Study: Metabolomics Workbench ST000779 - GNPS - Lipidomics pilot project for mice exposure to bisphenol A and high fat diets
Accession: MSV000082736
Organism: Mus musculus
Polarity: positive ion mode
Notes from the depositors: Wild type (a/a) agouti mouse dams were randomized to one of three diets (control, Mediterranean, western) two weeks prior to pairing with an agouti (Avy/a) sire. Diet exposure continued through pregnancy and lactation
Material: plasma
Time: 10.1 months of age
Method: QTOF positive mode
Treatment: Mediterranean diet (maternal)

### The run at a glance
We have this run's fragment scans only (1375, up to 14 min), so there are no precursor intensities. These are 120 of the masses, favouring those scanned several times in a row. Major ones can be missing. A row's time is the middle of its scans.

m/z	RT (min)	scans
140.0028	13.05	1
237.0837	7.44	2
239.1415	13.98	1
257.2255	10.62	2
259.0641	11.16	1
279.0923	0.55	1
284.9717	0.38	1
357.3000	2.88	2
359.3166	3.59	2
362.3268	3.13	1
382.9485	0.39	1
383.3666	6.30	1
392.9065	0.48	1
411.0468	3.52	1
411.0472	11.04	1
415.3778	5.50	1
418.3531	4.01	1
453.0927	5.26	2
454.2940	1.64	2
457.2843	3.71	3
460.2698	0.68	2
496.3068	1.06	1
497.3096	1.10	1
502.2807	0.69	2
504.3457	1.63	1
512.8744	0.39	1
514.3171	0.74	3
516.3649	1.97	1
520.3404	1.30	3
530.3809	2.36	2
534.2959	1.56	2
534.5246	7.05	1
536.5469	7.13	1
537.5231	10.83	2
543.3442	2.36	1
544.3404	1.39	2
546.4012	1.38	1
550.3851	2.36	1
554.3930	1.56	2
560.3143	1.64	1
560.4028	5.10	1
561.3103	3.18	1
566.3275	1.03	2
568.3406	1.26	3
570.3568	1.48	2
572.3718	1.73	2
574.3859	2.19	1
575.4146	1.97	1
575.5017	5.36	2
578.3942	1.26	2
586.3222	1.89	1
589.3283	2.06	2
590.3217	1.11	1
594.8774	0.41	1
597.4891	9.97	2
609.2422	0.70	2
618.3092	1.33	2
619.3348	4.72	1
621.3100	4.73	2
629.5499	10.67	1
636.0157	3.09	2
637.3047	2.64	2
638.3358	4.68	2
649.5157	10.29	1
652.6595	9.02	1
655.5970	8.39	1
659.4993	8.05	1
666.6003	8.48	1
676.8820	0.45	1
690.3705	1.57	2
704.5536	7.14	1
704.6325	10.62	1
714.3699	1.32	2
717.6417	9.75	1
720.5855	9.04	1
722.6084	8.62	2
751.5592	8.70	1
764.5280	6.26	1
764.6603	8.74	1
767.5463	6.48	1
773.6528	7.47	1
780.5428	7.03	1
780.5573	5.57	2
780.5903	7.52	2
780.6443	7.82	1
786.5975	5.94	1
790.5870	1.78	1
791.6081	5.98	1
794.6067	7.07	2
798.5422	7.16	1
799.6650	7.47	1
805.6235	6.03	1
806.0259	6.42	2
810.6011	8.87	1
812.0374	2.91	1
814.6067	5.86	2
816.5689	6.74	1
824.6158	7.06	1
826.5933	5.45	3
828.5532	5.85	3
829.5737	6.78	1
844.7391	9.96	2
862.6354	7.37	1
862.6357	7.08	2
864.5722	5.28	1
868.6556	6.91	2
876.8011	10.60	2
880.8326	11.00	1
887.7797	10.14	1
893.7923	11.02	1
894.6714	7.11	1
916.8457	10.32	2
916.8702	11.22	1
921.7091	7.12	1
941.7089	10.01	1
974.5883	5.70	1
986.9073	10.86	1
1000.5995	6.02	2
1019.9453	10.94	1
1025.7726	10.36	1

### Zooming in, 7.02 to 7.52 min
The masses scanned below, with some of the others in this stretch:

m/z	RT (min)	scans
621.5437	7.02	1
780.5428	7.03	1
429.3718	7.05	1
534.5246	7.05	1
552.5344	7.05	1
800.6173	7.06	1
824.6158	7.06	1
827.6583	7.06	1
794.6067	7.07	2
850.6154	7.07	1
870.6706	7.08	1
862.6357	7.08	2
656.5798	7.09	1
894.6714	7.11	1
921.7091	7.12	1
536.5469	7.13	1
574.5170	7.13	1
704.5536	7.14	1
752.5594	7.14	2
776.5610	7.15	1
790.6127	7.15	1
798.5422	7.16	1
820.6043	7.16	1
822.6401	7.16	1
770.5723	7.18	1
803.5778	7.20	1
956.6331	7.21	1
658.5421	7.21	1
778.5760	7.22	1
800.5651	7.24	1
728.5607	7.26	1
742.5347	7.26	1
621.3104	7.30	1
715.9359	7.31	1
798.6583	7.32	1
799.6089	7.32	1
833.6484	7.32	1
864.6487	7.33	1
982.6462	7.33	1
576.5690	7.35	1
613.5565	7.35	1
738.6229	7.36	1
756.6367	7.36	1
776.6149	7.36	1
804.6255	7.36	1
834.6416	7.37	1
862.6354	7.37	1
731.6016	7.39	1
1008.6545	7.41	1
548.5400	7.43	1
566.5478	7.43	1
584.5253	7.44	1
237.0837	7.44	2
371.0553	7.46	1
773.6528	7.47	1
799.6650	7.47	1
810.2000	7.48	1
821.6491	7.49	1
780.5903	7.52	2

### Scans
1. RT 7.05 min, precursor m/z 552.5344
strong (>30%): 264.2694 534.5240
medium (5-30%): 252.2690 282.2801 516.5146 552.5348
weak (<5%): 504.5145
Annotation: Fragments are those of a ceramide. Mass fits Cer 18:1;O2/17:0, C35H69NO3, as [M+H]+. Double-bond positions are not determined.
Peaks:
  552.5348 precursor
  534.5240 C35H68NO2+ loss of H2O
  516.5146 C35H66NO+ loss of 2 H2O
  282.2801 C18H36NO+
  264.2694 C18H34N+
  252.2690 C17H34N+

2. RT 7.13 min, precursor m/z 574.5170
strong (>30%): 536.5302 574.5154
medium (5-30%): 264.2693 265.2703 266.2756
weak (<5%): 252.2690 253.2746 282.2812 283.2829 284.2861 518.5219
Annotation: Comes out with scan 1, and together they fit one molecule, C35H69NO3, as [M+H]+ there and [M+Na]+ here. The ion is then C35H69NNaO3+.

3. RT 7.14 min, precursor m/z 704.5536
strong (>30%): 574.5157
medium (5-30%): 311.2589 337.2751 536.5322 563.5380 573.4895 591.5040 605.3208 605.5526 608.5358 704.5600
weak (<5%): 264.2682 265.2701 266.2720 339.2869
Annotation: A weak lead: PE O-34:1, C39H78NO7P, [M+H]+. A better scan would help confirm this. (p = 0.59).
Peaks:
  704.5600 precursor
  608.5358 C34H75NO5P+ loss of C5H4O2
  605.5526 C39H73O4+
  573.4895 C37H65O4+
  563.5380 C37H71O3+ loss of C2H8NO4P
  337.2751 C21H37O3+
  311.2589 C19H35O3+

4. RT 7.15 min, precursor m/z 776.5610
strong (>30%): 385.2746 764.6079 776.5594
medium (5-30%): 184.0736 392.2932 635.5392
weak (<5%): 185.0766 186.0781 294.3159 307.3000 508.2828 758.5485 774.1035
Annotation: Ion formula C45H79NO7P+; adduct and structure open. (p = 1.00). Likely class: Glycerophospholipids.
Peaks:
  776.5594 precursor
  508.2828 C27H43NO6P+
  184.0736 C5H15NO4P+

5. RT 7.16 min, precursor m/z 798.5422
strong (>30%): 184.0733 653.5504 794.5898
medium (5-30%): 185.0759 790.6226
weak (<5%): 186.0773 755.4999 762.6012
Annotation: [M+Na]+ of PE O-40:7, C45H78NO7P. This ion alone may not settle the call. (p = 0.93)

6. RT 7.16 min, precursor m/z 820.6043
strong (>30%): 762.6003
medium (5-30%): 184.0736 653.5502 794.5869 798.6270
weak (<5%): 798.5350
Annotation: A weak lead: PC 36:1;O2, C44H86NO10P, [M+H]+. (p = 0.69).
Peaks:
  794.5869 C42H85NO10P+ loss of C2H2
  762.6003 C42H85NO8P+ loss of C2H2O2
  184.0736 C5H15NO4P+

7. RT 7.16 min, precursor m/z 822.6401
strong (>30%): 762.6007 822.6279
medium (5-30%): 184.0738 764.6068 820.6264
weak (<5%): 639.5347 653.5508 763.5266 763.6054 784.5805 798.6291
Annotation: Best ion formula, uncertain: C48H89NO7P+.

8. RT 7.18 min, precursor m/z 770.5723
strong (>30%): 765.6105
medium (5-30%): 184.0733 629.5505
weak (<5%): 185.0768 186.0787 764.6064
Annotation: Best ion formula, uncertain: C43H81NO8P+.

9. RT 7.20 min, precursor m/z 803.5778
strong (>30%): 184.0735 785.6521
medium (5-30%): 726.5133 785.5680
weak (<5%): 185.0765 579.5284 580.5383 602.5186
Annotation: Best ion formula, uncertain: C47H81NO7P+. The selected precursor is its M+1 isotope peak.

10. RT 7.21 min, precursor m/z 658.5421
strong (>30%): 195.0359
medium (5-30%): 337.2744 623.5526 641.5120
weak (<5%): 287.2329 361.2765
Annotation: Best ion formula, uncertain: C41H72NO5+. A better scan would help confirm this. Much of the strong signal is not assigned to this ion.

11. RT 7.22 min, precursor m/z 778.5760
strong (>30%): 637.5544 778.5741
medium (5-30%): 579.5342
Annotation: Best ion formula, uncertain: C45H81NO7P+.

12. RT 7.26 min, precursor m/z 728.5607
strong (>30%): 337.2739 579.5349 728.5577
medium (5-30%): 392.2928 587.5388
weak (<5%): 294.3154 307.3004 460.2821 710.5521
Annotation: [M+H]+ of PE O-36:3, C41H78NO7P. (p = 0.96).
Peaks:
  728.5577 precursor
  587.5388 C39H71O3+ loss of C2H8NO4P
  579.5349 C37H71O4+ loss of C4H8NO3P
  460.2821 C23H43NO6P+
  337.2739 C21H37O3+

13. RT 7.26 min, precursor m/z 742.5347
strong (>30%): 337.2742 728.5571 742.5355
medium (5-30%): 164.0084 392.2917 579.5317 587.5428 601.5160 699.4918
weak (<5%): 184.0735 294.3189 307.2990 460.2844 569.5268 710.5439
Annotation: Ion formula C39H78NNaO8P+; adduct and structure open. (p = 0.91). Likely class: Glycerophospholipids. This ion alone may not settle the call.
Peaks:
  742.5355 precursor
  699.4918 C37H73NaO8P+ loss of C2H5N
  601.5160 C37H70NaO4+ loss of C2H8NO4P
  164.0084 C2H8NNaO4P+

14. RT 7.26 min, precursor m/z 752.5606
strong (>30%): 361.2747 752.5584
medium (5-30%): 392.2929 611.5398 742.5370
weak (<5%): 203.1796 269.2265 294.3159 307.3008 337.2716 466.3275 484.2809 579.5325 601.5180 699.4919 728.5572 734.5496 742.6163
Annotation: [M+H]+ of PE O-38:5, C43H78NO7P. (p = 0.96).
Peaks:
  752.5584 precursor
  734.5496 C43H77NO6P+ loss of H2O
  611.5398 C41H71O3+ loss of C2H8NO4P
  601.5180 C39H69O4+ loss of C4H10NO3P
  579.5325 C37H71O4+ loss of C6H8NO3P
  484.2809 C25H43NO6P+
  361.2747 C23H37O3+
  294.3159 C20H40N+
  203.1796 C15H23+

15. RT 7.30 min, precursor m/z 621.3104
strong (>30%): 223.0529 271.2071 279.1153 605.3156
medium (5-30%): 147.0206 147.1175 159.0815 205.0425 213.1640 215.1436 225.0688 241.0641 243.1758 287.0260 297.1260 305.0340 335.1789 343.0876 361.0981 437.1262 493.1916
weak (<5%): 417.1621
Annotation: Likely formula C33H50O7P2 ([M+H]+, ion C33H51O7P2+). (p = 0.80). Likely class: Benzene and substituted derivatives.
Candidates for C33H50O7P2 [M+H]+, with the chance of each:
  CC(C)(C)c1ccc(OP2OCC3(CO2)COP(=O)(Oc2ccc(C(C)(C)C)cc2C(C)(C)C)OC3)c(C(C)(C)C)c1 (0.10)
  CC(C)(C)c1ccc(OP2OCC3(CO2)COP(Oc2ccc(C(C)(C)CO)cc2C(C)(C)C)OC3)c(C(C)(C)C)c1 (in silico) (0.06)
  CC(C)(C)c1ccc(OP2OCC3(CO2)COP(Oc2ccc(C(C)(C)C)cc2C(C)(C)CO)OC3)c(C(C)(C)C)c1 (in silico) (0.05)
  not listed (0.79)
Peaks:
  493.1916 C25H35O6P2+ loss of C8H16O
  437.1262 C21H27O6P2+ loss of C12H24O
  417.1621 C19H31O6P2+
  361.0981 C15H23O6P2+
  343.0876 C15H21O5P2+
  305.0340 C11H15O6P2+
  279.1153 C15H20O3P+
  271.2071 C19H27O+
  243.1758 C17H23O+
  223.0529 C11H12O3P+
  215.1436 C15H19O+
  213.1640 C16H21+
  159.0815 C11H11O+
  147.1175 C11H15+
  147.0206 C5H8O3P+

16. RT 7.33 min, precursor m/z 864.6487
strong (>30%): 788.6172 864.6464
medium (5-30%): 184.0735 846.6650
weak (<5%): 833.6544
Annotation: Likely formula C50H90NO8P ([M+H]+, ion C50H91NO8P+). (p = 0.90). Likely class: Glycerophospholipids.
Peaks:
  864.6464 precursor
  788.6172 C44H87NO8P+ loss of C6H4
  184.0735 C5H15NO4P+

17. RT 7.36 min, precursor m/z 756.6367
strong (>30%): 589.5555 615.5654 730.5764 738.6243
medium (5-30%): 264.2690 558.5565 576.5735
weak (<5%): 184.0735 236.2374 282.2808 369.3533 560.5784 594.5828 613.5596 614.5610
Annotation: [M+H]+ of HexCer 38:1;O2, C44H85NO8. (p = 0.92).
Peaks:
  738.6243 C44H84NO7+ loss of H2O
  589.5555 C39H73O3+ loss of C5H13NO5
  576.5735 C38H74NO2+ loss of C6H12O6
  264.2690 C18H34N+

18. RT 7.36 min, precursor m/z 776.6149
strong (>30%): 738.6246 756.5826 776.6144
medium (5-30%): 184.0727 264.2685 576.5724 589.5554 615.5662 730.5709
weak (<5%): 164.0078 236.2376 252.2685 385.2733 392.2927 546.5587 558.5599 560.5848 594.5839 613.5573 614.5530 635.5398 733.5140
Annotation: PC 35:0, C43H86NO8P, [M+H]+; phosphatidylcholine by its class-specific fragments.
Peaks:
  776.6144 precursor
  730.5709 C41H81NO7P+ loss of C2H6O
  635.5398 C36H76O6P+ loss of C7H11NO2
  614.5530 C40H72NO3+
  613.5573 C41H73O3+
  589.5554 C39H73O3+
  576.5724 C38H74NO2+
  558.5599 C38H72NO+
  264.2685 C18H34N+
  184.0727 C5H15NO4P+

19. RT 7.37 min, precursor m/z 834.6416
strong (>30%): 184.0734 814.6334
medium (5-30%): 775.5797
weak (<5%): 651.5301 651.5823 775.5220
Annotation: Formula only (level 4): ion C49H89NO7P+; adduct uncertain.
Peaks:
  651.5301 C36H76O7P+ loss of C13H13N
  184.0734 C5H15NO4P+

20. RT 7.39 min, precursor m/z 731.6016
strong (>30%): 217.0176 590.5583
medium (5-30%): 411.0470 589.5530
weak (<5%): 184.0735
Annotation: Tentative formulas, best first: C41H84N2O6P+, score 0.09. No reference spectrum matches.

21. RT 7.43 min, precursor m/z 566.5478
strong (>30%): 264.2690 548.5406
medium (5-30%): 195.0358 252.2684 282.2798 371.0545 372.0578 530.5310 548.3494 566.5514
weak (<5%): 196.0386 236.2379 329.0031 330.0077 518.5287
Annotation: The fragments point to ceramide: Cer 18:1;O2/18:0, C36H71NO3, [M+H]+. Double-bond positions are not determined.
Peaks:
  566.5514 precursor
  548.5406 C36H70NO2+ loss of H2O
  530.5310 C36H68NO+ loss of 2 H2O
  282.2798 C18H36NO+
  264.2690 C18H34N+
  252.2684 C17H34N+

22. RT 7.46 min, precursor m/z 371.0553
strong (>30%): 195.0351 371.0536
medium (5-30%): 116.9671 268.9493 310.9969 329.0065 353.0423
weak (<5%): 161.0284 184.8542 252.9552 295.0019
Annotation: Likely metal adduct ion. (p = 0.78)

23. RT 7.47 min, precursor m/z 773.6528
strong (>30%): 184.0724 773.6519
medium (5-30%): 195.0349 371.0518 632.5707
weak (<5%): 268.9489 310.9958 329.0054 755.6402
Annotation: SM 39:1;O2, C44H89N2O6P, [M+H]+; sphingomyelin by its class-specific fragments. Only the total of carbons and double bonds is known.
Peaks:
  773.6519 precursor
  184.0724 C5H15NO4P+

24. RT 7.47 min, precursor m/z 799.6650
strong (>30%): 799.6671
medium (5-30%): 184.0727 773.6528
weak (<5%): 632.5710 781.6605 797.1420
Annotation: Fragments are those of a sphingomyelin. Mass fits SM 41:2;O2, C46H91N2O6P, as [M+H]+.
Peaks:
  799.6671 precursor
  773.6528 C44H90N2O6P+ loss of C2H2
  184.0727 C5H15NO4P+

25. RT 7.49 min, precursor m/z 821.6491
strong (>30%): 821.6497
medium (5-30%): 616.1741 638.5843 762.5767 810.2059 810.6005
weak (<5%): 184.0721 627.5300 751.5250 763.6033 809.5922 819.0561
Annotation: Appears at about the same time as scan 24, and the two masses fit one molecule, C46H91N2O6P, as [M+H]+ there and [M+Na]+ here. The ion is then C46H91N2NaO6P+.

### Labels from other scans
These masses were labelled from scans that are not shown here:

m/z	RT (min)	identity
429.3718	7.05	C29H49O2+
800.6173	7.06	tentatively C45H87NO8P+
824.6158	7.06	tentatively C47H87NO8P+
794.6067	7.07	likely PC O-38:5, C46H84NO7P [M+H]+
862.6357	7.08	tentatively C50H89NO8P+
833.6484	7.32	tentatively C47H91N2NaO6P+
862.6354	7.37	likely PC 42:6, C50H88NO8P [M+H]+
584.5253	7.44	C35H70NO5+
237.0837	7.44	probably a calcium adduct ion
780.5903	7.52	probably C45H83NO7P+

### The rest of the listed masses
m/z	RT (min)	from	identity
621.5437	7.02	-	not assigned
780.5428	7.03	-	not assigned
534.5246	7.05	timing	probably [M+H-H2O]+ of the molecule that gives 552.5344 (Cer 18:1;O2/17:0)
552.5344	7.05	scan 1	Cer 18:1;O2/17:0, C35H69NO3 [M+H]+
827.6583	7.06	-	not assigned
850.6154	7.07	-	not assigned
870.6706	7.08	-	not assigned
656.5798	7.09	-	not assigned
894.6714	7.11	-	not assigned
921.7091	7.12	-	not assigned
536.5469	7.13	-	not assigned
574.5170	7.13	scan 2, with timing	probably [M+Na]+ of the molecule that gives 552.5344 (Cer 18:1;O2/17:0)
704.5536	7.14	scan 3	tentatively PE O-34:1, C39H78NO7P [M+H]+
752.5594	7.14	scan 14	PE O-38:5, C43H78NO7P [M+H]+
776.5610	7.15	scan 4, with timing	probably [M+H]+ of the molecule that gives 798.5422 (likely PE O-40:7)
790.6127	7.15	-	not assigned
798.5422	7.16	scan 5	likely PE O-40:7, C45H78NO7P [M+Na]+
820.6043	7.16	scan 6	tentatively PC 36:1;O2, C44H86NO10P [M+H]+
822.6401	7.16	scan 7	tentatively C48H89NO7P+
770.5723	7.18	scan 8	tentatively C43H81NO8P+
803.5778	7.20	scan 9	perhaps an isotope peak of C47H81NO7P+
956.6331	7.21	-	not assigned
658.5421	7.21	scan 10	tentatively C41H72NO5+ (the spectrum may be mixed)
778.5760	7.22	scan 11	tentatively C45H81NO7P+
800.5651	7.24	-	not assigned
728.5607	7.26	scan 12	PE O-36:3, C41H78NO7P [M+H]+
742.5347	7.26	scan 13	probably C39H78NNaO8P+
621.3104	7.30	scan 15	probably C33H50O7P2 [M+H]+
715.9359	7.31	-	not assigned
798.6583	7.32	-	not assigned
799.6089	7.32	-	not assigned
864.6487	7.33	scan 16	probably C50H90NO8P [M+H]+
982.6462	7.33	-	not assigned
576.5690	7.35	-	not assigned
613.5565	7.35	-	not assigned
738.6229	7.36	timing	probably [M+H-H2O]+ of the molecule that gives 756.6367 (HexCer 38:1;O2)
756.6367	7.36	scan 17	HexCer 38:1;O2, C44H85NO8 [M+H]+
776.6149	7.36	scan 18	PC 35:0, C43H86NO8P [M+H]+
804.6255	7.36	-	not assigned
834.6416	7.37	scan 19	C49H89NO7P+
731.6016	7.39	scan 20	not assigned
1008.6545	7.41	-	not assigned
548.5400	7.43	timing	probably [M+H-H2O]+ of the molecule that gives 566.5478 (Cer 18:1;O2/18:0)
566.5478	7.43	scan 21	Cer 18:1;O2/18:0, C36H71NO3 [M+H]+
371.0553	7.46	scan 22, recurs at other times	probably a metal adduct ion (perhaps background, or a peak's tail)
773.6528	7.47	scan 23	SM 39:1;O2, C44H89N2O6P [M+H]+
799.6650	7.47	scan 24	SM 41:2;O2, C46H91N2O6P [M+H]+
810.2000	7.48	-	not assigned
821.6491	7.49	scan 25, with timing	probably [M+Na]+ of the molecule that gives 799.6650 (SM 41:2;O2)

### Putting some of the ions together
- At 7.05 min, 3 masses probably come from one molecule, Cer 18:1;O2/17:0 (C35H69NO3): 552.5344 [M+H]+, 574.5170 [M+Na]+ and 534.5246 [M+H-H2O]+.
- At 7.16 min, 2 masses probably come from one molecule, likely PE O-40:7 (C45H78NO7P): 798.5422 [M+Na]+ and 776.5610 [M+H]+.
- At 7.36 min, 2 masses probably come from one molecule, HexCer 38:1;O2 (C44H85NO8): 756.6367 [M+H]+ and 738.6229 [M+H-H2O]+.
- At 7.43 min, 2 masses probably come from one molecule, Cer 18:1;O2/18:0 (C36H71NO3): 566.5478 [M+H]+ and 548.5400 [M+H-H2O]+.
- At 7.47 min, 2 masses probably come from one molecule, SM 41:2;O2 (C46H91N2O6P): 799.6650 [M+H]+ and 821.6491 [M+Na]+.